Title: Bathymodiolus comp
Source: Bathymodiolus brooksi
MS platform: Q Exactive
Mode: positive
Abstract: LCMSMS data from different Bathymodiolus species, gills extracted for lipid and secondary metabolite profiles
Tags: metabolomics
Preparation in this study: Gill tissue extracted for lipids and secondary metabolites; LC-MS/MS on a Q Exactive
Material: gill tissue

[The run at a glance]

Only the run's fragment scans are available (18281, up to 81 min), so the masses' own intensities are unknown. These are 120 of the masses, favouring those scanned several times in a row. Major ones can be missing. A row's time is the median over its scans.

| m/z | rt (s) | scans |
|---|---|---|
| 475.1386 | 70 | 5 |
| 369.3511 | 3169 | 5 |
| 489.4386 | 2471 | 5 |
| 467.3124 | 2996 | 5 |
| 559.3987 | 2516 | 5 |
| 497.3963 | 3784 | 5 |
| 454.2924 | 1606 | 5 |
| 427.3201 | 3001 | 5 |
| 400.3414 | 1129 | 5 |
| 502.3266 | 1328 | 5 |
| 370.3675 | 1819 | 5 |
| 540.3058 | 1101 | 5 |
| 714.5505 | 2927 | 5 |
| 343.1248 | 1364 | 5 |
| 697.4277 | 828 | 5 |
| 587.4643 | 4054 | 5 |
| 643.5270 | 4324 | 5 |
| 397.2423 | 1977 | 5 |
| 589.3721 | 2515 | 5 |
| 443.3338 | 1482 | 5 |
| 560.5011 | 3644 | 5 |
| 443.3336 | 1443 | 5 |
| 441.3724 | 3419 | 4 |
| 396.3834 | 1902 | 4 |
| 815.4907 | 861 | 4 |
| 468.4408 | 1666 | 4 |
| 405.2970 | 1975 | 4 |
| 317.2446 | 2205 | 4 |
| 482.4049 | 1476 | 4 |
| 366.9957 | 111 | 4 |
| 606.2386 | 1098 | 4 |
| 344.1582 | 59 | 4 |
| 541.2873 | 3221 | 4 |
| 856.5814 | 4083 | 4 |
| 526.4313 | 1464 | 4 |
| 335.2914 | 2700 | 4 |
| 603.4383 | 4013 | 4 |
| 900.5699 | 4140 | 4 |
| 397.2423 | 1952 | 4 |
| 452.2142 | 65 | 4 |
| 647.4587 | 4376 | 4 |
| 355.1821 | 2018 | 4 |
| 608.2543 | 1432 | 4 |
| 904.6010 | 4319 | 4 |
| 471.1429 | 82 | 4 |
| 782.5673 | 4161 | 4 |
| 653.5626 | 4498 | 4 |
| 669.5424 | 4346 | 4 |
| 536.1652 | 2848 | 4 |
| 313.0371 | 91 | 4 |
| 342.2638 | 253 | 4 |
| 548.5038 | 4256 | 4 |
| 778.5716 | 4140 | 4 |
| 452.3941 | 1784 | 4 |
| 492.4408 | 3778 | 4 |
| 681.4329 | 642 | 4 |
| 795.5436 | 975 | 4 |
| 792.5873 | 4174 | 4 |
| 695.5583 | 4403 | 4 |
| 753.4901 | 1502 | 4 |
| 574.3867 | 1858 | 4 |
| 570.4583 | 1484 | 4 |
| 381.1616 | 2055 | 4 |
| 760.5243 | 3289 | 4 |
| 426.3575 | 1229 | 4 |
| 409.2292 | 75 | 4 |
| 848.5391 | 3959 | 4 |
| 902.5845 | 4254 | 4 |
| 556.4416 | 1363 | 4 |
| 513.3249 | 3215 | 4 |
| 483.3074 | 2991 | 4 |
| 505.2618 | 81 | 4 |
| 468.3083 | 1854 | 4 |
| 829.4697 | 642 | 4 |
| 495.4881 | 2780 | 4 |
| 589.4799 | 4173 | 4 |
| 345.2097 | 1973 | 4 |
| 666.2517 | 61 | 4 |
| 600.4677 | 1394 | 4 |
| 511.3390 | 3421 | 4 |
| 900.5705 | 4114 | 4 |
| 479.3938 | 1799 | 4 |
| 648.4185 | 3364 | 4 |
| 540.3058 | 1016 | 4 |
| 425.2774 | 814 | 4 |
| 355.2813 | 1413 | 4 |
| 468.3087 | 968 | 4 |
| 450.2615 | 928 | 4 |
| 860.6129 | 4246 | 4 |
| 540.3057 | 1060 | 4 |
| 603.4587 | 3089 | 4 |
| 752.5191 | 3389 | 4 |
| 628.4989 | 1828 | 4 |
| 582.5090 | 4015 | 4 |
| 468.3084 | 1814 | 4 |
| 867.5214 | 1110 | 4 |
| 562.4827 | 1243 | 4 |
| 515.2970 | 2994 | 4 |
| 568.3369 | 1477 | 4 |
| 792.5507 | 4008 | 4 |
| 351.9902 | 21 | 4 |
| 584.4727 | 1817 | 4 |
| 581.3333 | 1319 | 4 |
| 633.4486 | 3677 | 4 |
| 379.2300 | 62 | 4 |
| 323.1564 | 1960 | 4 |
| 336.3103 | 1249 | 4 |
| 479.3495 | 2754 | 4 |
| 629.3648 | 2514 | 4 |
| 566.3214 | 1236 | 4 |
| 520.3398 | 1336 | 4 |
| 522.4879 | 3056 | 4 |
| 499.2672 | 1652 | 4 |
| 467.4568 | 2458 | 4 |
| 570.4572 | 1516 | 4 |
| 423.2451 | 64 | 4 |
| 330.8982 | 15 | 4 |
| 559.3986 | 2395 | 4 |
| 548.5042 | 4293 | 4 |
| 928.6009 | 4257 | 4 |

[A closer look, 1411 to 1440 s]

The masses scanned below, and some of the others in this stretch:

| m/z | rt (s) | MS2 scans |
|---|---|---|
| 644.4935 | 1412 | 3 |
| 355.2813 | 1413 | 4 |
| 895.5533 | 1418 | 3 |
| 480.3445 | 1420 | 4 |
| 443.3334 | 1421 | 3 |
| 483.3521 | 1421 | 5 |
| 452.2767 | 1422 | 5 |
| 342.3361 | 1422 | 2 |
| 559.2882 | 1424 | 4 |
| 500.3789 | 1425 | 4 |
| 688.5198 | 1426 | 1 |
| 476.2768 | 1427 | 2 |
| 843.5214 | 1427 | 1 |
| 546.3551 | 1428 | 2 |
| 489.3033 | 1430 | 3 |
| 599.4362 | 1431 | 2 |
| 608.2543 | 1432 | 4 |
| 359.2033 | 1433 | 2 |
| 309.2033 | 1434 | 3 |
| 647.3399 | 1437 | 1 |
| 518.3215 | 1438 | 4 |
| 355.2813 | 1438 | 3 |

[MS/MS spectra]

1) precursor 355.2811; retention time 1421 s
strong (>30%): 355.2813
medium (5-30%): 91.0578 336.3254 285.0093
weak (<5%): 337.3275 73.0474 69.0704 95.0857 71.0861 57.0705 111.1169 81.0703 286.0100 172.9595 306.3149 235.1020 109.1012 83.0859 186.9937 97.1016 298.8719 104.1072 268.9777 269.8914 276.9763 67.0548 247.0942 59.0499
Low-mass fragments fit 111.1169 C8H15+, 109.1012 C8H13+, 104.1072 C5H14NO+, 97.1016 C7H13+, 95.0857 C7H11+, 83.0859 C6H11+, 81.0703 C6H9+, 71.0861 C5H11+, 69.0704 C5H9+, 57.0705 C4H9+. No formula scored well. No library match.

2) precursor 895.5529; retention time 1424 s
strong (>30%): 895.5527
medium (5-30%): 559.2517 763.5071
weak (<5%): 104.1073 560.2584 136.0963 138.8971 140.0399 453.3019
Ion formula probably C50H80NaO12+. This scan alone may not settle the call.
Fragment ions:
m/z 895.5527 C50H80NaO12+ precursor
m/z 559.2517 C28H40NaO10+
m/z 453.3019 C29H41O4+

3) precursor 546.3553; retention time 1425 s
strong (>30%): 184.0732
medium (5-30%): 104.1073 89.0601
Level 3: LPC 20:3 | C28H52NO7P | [M+H]+.
Fragment ions:
m/z 184.0732 C5H15NO4P+
m/z 104.1073 C5H14NO+

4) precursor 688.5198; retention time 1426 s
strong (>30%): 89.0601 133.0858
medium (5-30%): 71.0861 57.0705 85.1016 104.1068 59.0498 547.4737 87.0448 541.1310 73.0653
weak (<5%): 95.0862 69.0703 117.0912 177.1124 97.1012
Tentatively CCCCCCCCCCCCOCCOCCOCCOCCOCCOCCOCCOCCOCCOCCOCCO or a related isomer (C34H70O12, [M+NH4]+). Class: Organooxygen compounds.
Fragment ions:
m/z 177.1124 C8H17O4+
m/z 133.0858 C6H13O3+
m/z 117.0912 C6H13O2+
m/z 97.1012 C7H13+
m/z 95.0862 C7H11+
m/z 89.0601 C4H9O2+
m/z 87.0448 C4H7O2+
m/z 85.1016 C6H13+
m/z 73.0653 C4H9O+
m/z 71.0861 C5H11+
m/z 69.0703 C5H9+
m/z 59.0498 C3H7O+
m/z 57.0705 C4H9+

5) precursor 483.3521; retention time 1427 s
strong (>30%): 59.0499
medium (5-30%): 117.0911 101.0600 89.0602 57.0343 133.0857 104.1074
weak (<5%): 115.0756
[M+H]+ of C24H50O9; probably PPG (8), CC(O)COC(C)COC(C)COC(C)COC(C)COC(C)COC(C)COC(C)CO or a near isomer. Class: Organooxygen compounds.
Fragment ions:
m/z 133.0857 C6H13O3+
m/z 117.0911 C6H13O2+
m/z 115.0756 C6H11O2+
m/z 101.0600 C5H9O2+
m/z 89.0602 C4H9O2+
m/z 59.0499 C3H7O+
m/z 57.0343 C3H5O+
Ranked candidates for C24H50O9 [M+H]+:
0.25 PPG (8), CC(O)COC(C)COC(C)COC(C)COC(C)COC(C)COC(C)COC(C)CO
0.12 CC(O)COC(C)COC(C)COC(C)COCC(C)OCC(C)OCC(C)OCC(C)O
0.63 other

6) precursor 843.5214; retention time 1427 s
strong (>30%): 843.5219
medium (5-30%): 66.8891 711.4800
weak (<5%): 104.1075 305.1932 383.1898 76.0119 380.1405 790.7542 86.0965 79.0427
Ion formula probably C43H75N2O14+. This scan alone may not settle the call.
Fragment ions:
m/z 843.5219 C43H75N2O14+ precursor
m/z 711.4800 C38H67N2O10+
m/z 383.1898 C26H25NO2+•
m/z 380.1405 C11H26NO13+
m/z 104.1075 C5H14NO+
m/z 86.0965 C5H12N+
m/z 79.0427 C5H5N+•
Ranked candidates for C43H74N2O14 [M+H]+:
0.11 Spiramycin, COC1C(O)CC(=O)OC(C)CC=CC=CC(OC2CCC(N(C)C)C(C)O2)C(C)CC(CC=O)C1OC1OC(C)C(OC2CC(C)(O)C(O)C(C)O2)C(N(C)C)C1O
0.89 other

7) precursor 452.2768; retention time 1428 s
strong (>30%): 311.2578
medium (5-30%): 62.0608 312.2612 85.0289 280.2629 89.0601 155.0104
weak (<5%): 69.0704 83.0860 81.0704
Level 3: LPE 16:1 | C21H42NO7P | [M+H]+. The chain is known only by its carbons and double bonds.
Fragment ions:
m/z 155.0104 C3H8O5P+
m/z 89.0601 C4H9O2+
m/z 85.0289 C4H5O2+
m/z 83.0860 C6H11+
m/z 81.0704 C6H9+
m/z 69.0704 C5H9+
m/z 62.0608 C2H8NO+

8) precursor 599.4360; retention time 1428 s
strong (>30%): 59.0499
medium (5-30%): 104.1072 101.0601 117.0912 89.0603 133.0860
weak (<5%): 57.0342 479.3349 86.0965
Tentatively CC(O)COC(C)COC(C)COC(C)COC(C)COCC(C)OCC(C)OCC(C)OCC(C)OCC(C)O or a related isomer (C30H62O11, [M+H]+). Class: Organooxygen compounds.
Fragment ions:
m/z 133.0860 C6H13O3+
m/z 117.0912 C6H13O2+
m/z 101.0601 C5H9O2+
m/z 89.0603 C4H9O2+
m/z 59.0499 C3H7O+
m/z 57.0342 C3H5O+

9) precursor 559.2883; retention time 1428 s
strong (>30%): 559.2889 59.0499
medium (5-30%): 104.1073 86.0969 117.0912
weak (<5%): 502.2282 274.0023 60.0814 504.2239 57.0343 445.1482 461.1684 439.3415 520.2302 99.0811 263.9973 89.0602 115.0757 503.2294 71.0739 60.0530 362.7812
Low-mass fragments fit 117.0912 C6H13O2+, 104.1073 C5H14NO+, 86.0969 C5H12N+, 60.0814 C3H10N+. No formula scored well. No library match.

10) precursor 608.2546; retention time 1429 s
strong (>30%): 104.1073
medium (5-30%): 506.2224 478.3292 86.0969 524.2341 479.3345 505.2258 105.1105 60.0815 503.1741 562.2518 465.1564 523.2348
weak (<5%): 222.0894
Low-mass fragments fit 104.1073 C5H14NO+, 86.0969 C5H12N+. No formula scored well. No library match.

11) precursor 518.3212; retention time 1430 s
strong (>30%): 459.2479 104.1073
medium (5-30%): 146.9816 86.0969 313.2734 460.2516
Lipid LPC 16:0 (C24H50NO7P, [M+Na]+), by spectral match.
Fragment ions:
m/z 146.9816 C2H5NaO4P+
m/z 104.1073 C5H14NO+
m/z 86.0969 C5H12N+

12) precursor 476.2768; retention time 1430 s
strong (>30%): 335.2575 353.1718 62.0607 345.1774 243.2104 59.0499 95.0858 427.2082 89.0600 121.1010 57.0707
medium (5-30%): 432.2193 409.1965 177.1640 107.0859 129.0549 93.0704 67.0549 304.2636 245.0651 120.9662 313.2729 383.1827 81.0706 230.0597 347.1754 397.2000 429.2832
Lipid: LPE 18:3 (C23H42NO7P, [M+H]+).
Fragment ions:
m/z 304.2636 C20H34NO+
m/z 243.2104 C18H27+
m/z 177.1640 C13H21+
m/z 129.0549 C6H9O3+
m/z 121.1010 C9H13+
m/z 107.0859 C8H11+
m/z 95.0858 C7H11+
m/z 93.0704 C7H9+
m/z 89.0600 C4H9O2+
m/z 81.0706 C6H9+
m/z 67.0549 C5H7+
m/z 62.0607 C2H8NO+
m/z 59.0499 C3H7O+
m/z 57.0707 C4H9+

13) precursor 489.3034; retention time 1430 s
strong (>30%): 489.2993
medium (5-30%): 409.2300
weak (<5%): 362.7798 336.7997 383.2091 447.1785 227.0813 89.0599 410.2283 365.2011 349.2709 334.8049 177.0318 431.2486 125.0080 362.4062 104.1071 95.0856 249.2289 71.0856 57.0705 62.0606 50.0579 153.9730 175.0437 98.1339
Low-mass fragments fit 104.1071 C5H14NO+, 95.0856 C7H11+, 89.0599 C4H9O2+, 71.0856 C5H11+, 62.0606 C2H8NO+, 57.0705 C4H9+. No formula scored well. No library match.

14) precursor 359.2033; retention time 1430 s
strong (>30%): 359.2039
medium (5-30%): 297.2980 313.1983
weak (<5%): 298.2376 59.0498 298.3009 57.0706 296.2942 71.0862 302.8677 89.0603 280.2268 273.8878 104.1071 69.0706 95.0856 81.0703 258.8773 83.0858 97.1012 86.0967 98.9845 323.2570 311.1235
Ion formula probably C16H32NaO7+. The call may need more than this one scan.

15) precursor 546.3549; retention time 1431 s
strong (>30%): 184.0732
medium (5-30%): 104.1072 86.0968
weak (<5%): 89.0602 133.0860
[M+H]+ of LPC 20:3, C28H52NO7P (rule-based lipid annotation).
Fragment ions:
m/z 184.0732 C5H15NO4P+
m/z 104.1072 C5H14NO+
m/z 86.0968 C5H12N+

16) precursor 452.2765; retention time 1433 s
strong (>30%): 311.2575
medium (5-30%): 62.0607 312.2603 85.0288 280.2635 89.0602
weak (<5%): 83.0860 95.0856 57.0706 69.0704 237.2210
lysophosphatidylethanolamine; LPE 16:1; C21H42NO7P; [M+H]+.
Fragment ions:
m/z 280.2635 C18H34NO+
m/z 237.2210 C16H29O+
m/z 95.0856 C7H11+
m/z 89.0602 C4H9O2+
m/z 85.0288 C4H5O2+
m/z 83.0860 C6H11+
m/z 69.0704 C5H9+
m/z 62.0607 C2H8NO+
m/z 57.0706 C4H9+

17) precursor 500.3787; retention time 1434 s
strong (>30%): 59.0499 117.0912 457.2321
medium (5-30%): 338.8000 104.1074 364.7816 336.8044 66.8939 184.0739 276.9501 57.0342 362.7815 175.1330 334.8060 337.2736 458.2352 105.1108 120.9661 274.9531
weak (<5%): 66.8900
[M+NH4]+ of C24H50O9: PPG (8), CC(O)COC(C)COC(C)COC(C)COC(C)COC(C)COC(C)COC(C)CO, or an isomer much like it.
Fragment ions:
m/z 337.2736 C21H37O3+
m/z 175.1330 C9H19O3+
m/z 117.0912 C6H13O2+
m/z 59.0499 C3H7O+
m/z 57.0342 C3H5O+
Ranked candidates for C24H50O9 [M+NH4]+:
0.35 PPG (8), CC(O)COC(C)COC(C)COC(C)COC(C)COC(C)COC(C)COC(C)CO
0.10 CC(O)COC(C)COC(C)COC(C)COCC(C)OCC(C)OCC(C)OCC(C)O
0.55 other

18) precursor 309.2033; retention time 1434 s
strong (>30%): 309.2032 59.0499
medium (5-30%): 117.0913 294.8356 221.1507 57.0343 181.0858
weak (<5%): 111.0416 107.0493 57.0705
[M+Na]+ of C16H30O4; best candidate, uncertain: 2,2,4-Trimethyl-1,3-pentadienol diisobutyrate, CC(C)C(=O)OCC(C)(C)C(OC(=O)C(C)C)C(C)C.
Fragment ions:
m/z 309.2032 C16H30NaO4+ precursor
m/z 117.0913 C6H13O2+
m/z 111.0416 C4H8NaO2+
m/z 107.0493 C7H7O+
m/z 59.0499 C3H7O+
m/z 57.0705 C4H9+
m/z 57.0343 C3H5O+
Ranked candidates for C16H30O4 [M+Na]+:
0.52 2,2,4-Trimethyl-1,3-pentadienol diisobutyrate, CC(C)C(=O)OCC(C)(C)C(OC(=O)C(C)C)C(C)C
0.48 other

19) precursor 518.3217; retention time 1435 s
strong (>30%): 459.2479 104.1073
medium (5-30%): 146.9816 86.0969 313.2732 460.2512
LPC 16:0, C24H50NO7P, [M+Na]+ (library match). Branching and the place of the chain on the backbone are not determined. Class: lysophosphatidylcholine.
Fragment ions:
m/z 146.9816 C2H5NaO4P+
m/z 104.1073 C5H14NO+
m/z 86.0969 C5H12N+

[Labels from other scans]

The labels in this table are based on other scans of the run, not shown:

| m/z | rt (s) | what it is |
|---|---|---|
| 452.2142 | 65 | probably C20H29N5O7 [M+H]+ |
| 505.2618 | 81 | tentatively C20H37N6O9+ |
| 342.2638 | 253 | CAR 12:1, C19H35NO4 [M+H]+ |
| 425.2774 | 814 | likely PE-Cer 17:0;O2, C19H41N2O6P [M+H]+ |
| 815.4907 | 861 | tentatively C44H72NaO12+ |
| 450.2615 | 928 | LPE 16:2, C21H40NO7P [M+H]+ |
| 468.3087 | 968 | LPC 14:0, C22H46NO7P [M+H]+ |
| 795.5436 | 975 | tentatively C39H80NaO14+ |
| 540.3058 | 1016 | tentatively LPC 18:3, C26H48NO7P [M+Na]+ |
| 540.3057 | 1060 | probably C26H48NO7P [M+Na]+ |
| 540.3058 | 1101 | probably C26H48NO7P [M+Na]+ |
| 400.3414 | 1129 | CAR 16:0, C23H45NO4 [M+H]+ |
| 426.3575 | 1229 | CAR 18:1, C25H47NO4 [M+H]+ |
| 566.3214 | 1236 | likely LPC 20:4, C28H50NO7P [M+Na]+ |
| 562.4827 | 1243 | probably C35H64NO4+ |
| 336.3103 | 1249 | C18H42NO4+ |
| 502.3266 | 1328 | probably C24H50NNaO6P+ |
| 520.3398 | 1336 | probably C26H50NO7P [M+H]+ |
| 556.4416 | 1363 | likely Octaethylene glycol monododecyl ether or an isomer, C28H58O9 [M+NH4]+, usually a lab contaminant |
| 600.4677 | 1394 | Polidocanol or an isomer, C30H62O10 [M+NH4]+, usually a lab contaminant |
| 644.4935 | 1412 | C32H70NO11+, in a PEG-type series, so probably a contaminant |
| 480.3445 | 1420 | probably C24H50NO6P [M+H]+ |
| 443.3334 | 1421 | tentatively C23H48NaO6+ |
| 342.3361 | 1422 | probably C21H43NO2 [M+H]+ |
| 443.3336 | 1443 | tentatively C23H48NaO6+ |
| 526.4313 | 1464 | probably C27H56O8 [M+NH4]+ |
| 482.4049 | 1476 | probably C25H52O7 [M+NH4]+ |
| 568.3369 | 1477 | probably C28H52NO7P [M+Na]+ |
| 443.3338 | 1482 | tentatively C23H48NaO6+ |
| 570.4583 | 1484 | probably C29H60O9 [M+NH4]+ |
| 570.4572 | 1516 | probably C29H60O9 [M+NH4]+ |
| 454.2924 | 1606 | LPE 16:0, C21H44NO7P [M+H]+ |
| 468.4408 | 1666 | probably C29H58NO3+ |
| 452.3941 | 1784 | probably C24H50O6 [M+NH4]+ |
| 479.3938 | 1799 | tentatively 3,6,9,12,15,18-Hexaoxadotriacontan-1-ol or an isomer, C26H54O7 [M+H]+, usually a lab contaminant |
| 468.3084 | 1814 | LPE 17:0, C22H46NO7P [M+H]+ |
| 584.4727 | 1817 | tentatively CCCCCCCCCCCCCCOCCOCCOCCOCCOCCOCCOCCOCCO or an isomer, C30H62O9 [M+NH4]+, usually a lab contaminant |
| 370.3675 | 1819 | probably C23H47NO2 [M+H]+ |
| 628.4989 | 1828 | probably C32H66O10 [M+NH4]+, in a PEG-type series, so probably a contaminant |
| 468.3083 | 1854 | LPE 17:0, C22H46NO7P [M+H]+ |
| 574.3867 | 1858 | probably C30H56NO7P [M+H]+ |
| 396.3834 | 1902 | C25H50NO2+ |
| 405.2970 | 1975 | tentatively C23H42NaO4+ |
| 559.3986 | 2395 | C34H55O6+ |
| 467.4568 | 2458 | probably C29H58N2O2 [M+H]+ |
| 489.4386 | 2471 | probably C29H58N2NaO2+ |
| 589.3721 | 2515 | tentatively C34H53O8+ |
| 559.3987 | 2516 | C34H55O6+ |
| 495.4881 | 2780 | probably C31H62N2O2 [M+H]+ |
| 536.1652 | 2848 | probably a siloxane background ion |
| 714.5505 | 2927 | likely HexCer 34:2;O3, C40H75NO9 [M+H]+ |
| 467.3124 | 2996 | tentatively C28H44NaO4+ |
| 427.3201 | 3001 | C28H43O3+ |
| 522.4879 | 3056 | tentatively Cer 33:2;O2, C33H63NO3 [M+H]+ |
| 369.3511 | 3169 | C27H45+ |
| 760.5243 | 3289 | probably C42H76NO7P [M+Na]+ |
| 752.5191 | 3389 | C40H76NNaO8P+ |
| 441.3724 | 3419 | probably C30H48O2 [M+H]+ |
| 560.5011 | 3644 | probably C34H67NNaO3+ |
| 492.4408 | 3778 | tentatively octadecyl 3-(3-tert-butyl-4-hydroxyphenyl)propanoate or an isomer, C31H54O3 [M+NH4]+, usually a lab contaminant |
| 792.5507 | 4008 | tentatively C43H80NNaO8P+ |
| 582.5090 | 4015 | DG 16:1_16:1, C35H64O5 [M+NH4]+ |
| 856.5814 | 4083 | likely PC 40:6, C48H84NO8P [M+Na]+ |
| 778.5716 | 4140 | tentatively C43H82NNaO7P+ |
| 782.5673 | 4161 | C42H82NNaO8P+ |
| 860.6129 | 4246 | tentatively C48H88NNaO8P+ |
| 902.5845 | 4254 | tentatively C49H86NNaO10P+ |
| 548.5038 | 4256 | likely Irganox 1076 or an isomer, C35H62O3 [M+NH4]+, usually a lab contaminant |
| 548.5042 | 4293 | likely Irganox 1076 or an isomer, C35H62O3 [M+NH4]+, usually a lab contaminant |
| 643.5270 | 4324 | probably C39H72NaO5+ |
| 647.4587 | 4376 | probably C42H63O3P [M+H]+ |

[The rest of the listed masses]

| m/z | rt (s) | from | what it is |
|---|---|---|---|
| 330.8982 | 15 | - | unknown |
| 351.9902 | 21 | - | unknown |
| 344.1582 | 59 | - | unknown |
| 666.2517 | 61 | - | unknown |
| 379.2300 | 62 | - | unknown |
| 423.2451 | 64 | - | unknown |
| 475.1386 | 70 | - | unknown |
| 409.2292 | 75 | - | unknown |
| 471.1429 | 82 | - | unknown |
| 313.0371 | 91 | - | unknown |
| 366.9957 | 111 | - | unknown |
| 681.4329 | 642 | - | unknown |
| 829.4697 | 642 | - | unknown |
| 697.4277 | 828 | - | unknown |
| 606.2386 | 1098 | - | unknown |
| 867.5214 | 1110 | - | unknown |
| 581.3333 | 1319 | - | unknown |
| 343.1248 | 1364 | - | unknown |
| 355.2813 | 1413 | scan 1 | unknown |
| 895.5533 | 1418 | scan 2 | tentatively C50H80NaO12+ |
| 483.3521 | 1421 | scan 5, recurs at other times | likely PPG (8) or an isomer, C24H50O9 [M+H]+, usually a lab contaminant (perhaps background, or a peak's tail) |
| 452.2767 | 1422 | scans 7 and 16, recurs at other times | LPE 16:1, C21H42NO7P [M+H]+ (perhaps background, or a peak's tail) |
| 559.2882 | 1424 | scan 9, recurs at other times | unknown (perhaps background, or a peak's tail) |
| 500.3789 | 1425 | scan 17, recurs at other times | PPG (8) or an isomer, C24H50O9 [M+NH4]+, usually a lab contaminant (perhaps background, or a peak's tail) |
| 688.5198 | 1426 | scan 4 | tentatively CCCCCCCCCCCCOCCOCCOCCOCCOCCOCCOCCOCCOCCOCCOCCO or an isomer, C34H70O12 [M+NH4]+, usually a lab contaminant |
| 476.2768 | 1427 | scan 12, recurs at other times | LPE 18:3, C23H42NO7P [M+H]+ (perhaps background, or a peak's tail) |
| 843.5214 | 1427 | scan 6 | tentatively C43H75N2O14+ |
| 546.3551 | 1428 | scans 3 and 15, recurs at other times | LPC 20:3, C28H52NO7P [M+H]+ (perhaps background, or a peak's tail) |
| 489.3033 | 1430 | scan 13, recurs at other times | unknown (perhaps background, or a peak's tail) |
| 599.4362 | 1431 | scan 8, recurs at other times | tentatively CC(O)COC(C)COC(C)COC(C)COC(C)COCC(C)OCC(C)OCC(C)OCC(C)OCC(C)O or an isomer, C30H62O11 [M+H]+, usually a lab contaminant (perhaps background, or a peak's tail) |
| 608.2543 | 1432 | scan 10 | unknown |
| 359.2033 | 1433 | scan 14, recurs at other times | tentatively C16H32NaO7+ (perhaps background, or a peak's tail) |
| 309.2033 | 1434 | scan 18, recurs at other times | tentatively 2,2,4-Trimethyl-1,3-pentadienol diisobutyrate, C16H30O4 [M+Na]+, usually a lab contaminant (perhaps background, or a peak's tail) |
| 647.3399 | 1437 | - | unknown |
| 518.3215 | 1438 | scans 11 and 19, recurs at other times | putatively LPC 16:0, C24H50NO7P [M+Na]+ (perhaps background, or a peak's tail) |
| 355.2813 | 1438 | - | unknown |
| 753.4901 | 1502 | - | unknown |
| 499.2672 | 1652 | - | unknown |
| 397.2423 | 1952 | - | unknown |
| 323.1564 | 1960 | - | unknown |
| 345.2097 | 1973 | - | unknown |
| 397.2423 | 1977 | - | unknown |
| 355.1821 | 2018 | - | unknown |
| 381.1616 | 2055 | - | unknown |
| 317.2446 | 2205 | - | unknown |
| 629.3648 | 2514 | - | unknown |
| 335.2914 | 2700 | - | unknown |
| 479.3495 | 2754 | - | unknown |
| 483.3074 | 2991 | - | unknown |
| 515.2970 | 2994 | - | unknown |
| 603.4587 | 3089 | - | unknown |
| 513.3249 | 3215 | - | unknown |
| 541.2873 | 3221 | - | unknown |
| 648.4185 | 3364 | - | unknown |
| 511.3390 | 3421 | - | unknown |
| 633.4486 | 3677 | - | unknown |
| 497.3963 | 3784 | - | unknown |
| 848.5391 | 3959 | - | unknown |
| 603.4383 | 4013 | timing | probably [M+K]+ of the molecule that gives 582.5090 (DG 16:1_16:1) |
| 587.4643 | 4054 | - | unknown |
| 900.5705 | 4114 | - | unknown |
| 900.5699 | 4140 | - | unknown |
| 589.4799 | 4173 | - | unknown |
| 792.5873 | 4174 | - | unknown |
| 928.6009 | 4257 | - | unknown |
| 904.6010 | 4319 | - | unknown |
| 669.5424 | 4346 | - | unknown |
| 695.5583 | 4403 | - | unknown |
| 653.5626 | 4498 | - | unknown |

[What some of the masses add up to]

- At 4015 s, 2 masses probably come from one molecule, DG 16:1_16:1 (C35H64O5): 582.5090 [M+NH4]+ and 603.4383 [M+K]+.